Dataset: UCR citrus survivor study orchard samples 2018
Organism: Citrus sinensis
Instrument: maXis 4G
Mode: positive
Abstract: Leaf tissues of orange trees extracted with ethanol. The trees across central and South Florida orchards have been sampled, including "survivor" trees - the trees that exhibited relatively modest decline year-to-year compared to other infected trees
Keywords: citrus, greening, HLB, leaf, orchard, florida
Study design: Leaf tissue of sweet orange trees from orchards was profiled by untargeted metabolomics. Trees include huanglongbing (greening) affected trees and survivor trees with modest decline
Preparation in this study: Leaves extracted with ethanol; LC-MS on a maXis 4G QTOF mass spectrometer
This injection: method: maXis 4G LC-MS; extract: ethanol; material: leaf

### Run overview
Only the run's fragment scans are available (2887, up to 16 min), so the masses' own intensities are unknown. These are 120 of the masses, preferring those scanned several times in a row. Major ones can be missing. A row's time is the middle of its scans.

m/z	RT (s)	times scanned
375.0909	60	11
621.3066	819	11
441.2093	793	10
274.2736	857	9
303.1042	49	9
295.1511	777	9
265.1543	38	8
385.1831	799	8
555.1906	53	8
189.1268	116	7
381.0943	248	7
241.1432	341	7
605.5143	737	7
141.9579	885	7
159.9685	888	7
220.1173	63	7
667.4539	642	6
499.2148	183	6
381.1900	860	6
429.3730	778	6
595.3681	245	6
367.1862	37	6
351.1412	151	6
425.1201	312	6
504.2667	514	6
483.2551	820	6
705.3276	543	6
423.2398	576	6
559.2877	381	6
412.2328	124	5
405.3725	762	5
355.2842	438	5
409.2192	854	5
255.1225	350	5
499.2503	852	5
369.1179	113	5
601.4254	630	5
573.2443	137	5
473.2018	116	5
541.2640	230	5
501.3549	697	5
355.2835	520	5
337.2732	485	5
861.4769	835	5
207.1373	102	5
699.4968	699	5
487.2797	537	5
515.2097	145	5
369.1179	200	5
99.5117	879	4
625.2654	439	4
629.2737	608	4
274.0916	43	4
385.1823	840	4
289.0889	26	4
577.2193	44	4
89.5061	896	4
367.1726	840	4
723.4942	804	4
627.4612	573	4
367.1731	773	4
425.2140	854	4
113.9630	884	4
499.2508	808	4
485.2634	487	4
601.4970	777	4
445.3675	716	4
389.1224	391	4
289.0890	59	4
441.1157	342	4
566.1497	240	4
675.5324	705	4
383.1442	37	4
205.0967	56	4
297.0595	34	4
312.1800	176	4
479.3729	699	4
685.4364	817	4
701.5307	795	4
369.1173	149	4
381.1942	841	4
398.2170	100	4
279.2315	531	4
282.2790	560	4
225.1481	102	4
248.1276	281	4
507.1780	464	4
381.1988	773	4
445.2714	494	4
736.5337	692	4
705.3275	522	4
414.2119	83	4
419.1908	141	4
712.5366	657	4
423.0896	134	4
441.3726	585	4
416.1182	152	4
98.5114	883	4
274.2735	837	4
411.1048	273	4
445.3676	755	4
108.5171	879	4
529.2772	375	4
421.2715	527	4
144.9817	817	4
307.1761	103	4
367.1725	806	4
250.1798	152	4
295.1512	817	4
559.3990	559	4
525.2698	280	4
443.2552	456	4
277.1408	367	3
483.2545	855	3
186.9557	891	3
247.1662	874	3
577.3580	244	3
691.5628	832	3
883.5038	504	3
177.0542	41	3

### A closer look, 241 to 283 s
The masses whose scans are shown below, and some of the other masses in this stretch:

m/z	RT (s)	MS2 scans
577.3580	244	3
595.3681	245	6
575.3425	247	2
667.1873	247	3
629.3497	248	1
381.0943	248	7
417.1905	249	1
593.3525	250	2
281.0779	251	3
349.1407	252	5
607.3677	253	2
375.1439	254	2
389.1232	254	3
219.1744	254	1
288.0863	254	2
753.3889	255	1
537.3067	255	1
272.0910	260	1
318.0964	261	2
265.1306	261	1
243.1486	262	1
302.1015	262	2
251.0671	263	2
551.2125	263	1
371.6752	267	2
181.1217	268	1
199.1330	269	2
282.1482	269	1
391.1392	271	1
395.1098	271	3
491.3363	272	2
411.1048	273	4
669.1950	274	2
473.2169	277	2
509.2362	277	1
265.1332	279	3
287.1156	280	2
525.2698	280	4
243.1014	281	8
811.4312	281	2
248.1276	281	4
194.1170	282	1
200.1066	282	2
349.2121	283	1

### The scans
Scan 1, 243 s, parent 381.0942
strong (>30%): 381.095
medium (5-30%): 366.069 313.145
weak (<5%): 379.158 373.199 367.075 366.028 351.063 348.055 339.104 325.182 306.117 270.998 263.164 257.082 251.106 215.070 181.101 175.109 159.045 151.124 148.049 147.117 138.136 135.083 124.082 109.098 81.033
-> Best ion formula, uncertain: C19H18NaO7+.

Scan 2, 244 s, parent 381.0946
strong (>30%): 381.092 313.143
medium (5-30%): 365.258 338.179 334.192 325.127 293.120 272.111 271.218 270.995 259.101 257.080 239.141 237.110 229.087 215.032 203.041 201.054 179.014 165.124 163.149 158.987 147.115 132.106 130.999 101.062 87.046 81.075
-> Best ion formula, uncertain: C19H18NaO7+. A better scan would help confirm this.

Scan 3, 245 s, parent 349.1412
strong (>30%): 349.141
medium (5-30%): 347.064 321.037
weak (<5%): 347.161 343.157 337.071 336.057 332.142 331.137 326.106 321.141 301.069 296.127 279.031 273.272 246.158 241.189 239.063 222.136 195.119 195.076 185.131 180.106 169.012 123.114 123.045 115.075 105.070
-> The ion is C20H22NaO4+. This ion alone may not settle the call.

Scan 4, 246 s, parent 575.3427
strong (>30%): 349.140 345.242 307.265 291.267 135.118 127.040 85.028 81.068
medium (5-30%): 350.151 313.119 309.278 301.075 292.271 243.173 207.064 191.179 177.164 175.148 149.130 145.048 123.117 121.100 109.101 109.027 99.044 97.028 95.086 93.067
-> Best ion formula, uncertain: C29H51O11+. A better scan would help confirm this.
Peak formulas, by exact mass:
- 81.068 C6H9+
- 85.028 C4H5O2+
- 97.028 C5H5O2+
- 99.044 C5H7O2+
- 109.027 C6H5O2+
- 109.101 C8H13+
- 121.100 C9H13+
- 123.117 C9H15+
- 145.048 C6H9O4+
- 175.148 C13H19+
- 177.164 C13H21+
- 191.179 C14H23+
- 207.064 C11H11O4+
- 243.173 C17H23O+
- 291.267 C20H35O+
- 301.075 C9H17O11+
- 309.278 C20H37O2+
- 313.119 C22H17O2+

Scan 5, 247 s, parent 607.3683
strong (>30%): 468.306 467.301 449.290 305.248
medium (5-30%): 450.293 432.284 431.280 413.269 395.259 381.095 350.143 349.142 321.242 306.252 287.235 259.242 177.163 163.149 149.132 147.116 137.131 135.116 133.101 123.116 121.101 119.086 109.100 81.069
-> Low-mass fragments fit 149.132 C11H17+, 147.116 C11H15+, 135.116 C10H15+, 133.101 C10H13+, 123.116 C9H15+, 121.101 C9H13+, 119.086 C9H11+, 109.100 C8H13+, 81.069 C6H9+. Formula: undetermined. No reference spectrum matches.

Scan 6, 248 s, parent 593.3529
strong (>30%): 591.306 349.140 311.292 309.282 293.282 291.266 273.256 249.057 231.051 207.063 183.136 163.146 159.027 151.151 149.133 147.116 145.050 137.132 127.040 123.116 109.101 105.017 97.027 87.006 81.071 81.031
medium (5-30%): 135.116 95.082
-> C29H53O12+; most likely C29H52O12 as [M+H]+. No structure assigned.
Peak formulas, by exact mass:
- 87.006 C3H3O3+
- 97.027 C5H5O2+
- 105.017 C3H5O4+
- 109.101 C8H13+
- 123.116 C9H15+
- 135.116 C10H15+
- 137.132 C10H17+
- 147.116 C11H15+
- 149.133 C11H17+
- 163.146 C12H19+
- 183.136 C11H19O2+
- 207.063 C11H11O4+
- 273.256 C20H33+
- 291.266 C20H35O+
- 293.282 C20H37O+
- 311.292 C20H39O2+

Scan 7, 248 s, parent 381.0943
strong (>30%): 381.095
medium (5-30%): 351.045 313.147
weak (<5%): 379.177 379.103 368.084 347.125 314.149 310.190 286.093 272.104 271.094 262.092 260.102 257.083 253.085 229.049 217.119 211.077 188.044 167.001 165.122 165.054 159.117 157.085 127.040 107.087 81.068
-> Best ion formula, uncertain: C19H18NaO7+. A better scan would help confirm this.

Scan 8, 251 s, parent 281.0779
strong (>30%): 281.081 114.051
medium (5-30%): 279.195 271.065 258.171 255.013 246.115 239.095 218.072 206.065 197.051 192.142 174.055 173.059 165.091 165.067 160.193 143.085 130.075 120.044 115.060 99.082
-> Low-mass fragments fit 143.085 C11H11+. Formula: undetermined. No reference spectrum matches.

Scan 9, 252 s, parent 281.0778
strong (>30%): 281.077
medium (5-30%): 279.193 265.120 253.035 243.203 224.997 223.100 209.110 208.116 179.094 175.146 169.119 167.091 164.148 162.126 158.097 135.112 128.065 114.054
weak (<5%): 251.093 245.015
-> Best ion formula, uncertain: C15H14NaO4+. A better scan would help confirm this.

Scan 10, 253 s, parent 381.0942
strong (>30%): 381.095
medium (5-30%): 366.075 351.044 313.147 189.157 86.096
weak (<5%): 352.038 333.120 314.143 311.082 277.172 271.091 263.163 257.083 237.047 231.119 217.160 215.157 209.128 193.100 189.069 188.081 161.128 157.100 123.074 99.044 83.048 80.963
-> Low-mass fragments fit 157.100 C12H13+, 99.044 C5H7O2+, 86.096 C5H12N+. Possible markers: 86.096 (leucine or isoleucine immonium). Formula: undetermined. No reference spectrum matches.

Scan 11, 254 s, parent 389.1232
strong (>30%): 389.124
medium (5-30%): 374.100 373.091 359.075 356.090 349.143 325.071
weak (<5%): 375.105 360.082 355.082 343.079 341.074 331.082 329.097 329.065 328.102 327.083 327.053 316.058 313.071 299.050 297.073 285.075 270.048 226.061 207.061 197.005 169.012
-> Losses from the precursor: C2H6O to 343.079. Ranked ion formulas (unconfirmed): C21H17N4O4+, score 0.10. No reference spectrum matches.

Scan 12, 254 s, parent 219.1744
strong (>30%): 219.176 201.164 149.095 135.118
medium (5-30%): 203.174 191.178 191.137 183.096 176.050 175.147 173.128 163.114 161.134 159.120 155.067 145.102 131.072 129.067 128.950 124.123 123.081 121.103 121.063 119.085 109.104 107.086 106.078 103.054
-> Losses from the precursor: H2O to 201.164. Low-mass fragments fit 119.085 C9H11+, 107.086 C8H11+, 103.054 C8H7+. Formula: undetermined. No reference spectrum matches.

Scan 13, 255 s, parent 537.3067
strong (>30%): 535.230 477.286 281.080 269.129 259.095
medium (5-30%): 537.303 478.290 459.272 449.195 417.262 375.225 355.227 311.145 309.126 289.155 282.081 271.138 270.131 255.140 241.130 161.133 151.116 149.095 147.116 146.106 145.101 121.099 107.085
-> The ion is C29H45O9+. A better scan would help confirm this.

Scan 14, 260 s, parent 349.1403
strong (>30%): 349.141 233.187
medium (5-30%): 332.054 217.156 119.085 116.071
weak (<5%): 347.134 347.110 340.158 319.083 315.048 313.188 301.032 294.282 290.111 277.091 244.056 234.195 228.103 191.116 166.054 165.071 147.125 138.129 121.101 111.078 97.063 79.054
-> The ion is C20H22NaO4+. This ion alone may not settle the call.

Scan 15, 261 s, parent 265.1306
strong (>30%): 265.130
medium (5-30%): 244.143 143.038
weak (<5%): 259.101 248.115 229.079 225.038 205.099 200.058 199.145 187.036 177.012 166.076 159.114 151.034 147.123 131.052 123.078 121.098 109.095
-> The ion is C15H18N2NaO+. This ion alone may not settle the call.

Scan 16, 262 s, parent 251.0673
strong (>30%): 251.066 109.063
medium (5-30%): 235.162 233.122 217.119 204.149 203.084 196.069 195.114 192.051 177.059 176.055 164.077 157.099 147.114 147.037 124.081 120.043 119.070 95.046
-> The ion is C14H12NaO3+. This ion alone may not settle the call.

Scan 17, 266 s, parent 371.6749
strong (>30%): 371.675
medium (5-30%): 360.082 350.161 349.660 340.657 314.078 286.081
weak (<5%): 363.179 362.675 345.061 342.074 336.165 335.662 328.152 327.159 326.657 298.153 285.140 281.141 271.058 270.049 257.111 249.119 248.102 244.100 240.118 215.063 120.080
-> Low-mass fragments fit 120.080 C8H10N+. Possible markers: 120.080 (phenylalanine immonium). Formula: undetermined. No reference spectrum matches.

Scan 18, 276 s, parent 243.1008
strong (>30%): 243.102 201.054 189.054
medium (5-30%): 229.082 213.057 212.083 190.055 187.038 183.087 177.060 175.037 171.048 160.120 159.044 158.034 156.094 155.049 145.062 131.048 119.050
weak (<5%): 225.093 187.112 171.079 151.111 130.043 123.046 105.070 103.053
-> The ion is C15H15O3+.
Peak formulas, by exact mass:
- 103.053 C8H7+
- 105.070 C8H9+
- 119.050 C8H7O+
- 131.048 C9H7O+
- 155.049 C11H7O+ (C4H8O2 lost)
- 159.044 C10H7O2+ (C5H8O lost)
- 171.079 C12H11O+ (C3H4O2 lost)
- 175.037 C10H7O3+ (C5H8 lost)
- 187.038 C11H7O3+ (C4H8 lost)
- 187.112 C13H15O+ (C2O2 lost)
- 189.054 C11H9O3+ (C4H6 lost)
- 201.054 C12H9O3+ (C3H6 lost)
- 243.102 C15H15O3+ (precursor)

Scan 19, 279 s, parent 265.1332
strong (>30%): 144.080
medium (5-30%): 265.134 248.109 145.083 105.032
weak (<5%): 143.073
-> The ion is C17H17N2O+. Class: Indoles and derivatives.
Peak formulas, by exact mass:
- 105.032 C7H5O+
- 144.080 C10H10N+
- 265.134 C17H17N2O+ (precursor)

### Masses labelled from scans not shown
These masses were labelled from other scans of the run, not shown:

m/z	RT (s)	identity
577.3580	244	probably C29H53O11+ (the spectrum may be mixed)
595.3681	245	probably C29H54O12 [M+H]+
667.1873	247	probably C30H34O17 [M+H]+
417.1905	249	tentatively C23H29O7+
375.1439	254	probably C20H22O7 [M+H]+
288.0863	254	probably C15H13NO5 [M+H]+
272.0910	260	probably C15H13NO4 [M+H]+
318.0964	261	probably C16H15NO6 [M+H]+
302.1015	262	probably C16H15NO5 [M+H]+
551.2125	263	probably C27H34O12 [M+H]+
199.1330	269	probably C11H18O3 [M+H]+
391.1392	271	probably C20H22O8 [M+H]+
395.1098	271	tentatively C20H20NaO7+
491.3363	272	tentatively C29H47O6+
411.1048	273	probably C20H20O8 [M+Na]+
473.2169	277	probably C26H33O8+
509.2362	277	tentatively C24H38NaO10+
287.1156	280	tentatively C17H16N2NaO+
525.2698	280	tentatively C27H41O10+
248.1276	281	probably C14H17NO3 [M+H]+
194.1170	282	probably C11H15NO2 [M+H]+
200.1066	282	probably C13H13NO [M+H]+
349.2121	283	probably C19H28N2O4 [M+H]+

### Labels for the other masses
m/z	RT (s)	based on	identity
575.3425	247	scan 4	tentatively C29H51O11+
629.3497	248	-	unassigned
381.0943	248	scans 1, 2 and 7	tentatively C19H18NaO7+
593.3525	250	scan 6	probably C29H52O12 [M+H]+
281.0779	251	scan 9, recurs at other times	tentatively C15H14NaO4+ (perhaps background, or a peak's tail)
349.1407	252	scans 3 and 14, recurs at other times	probably C20H22NaO4+ (perhaps background, or a peak's tail)
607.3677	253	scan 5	unassigned
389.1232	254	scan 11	unassigned
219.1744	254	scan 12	unassigned
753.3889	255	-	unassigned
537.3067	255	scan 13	probably C29H45O9+
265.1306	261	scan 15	probably C15H18N2NaO+
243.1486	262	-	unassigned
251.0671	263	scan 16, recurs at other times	probably C14H12NaO3+ (perhaps background, or a peak's tail)
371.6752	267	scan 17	unassigned
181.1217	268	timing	probably [M+H-H2O]+ of the molecule that gives 199.1330 (C11H18O3)
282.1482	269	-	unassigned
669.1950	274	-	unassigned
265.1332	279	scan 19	C17H17N2O+
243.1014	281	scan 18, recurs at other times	C15H15O3+ (perhaps background, or a peak's tail)
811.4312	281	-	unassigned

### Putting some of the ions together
- At 269 s, 2 masses probably come from one molecule, C11H18O3: 199.1330 [M+H]+ and 181.1217 [M+H-H2O]+.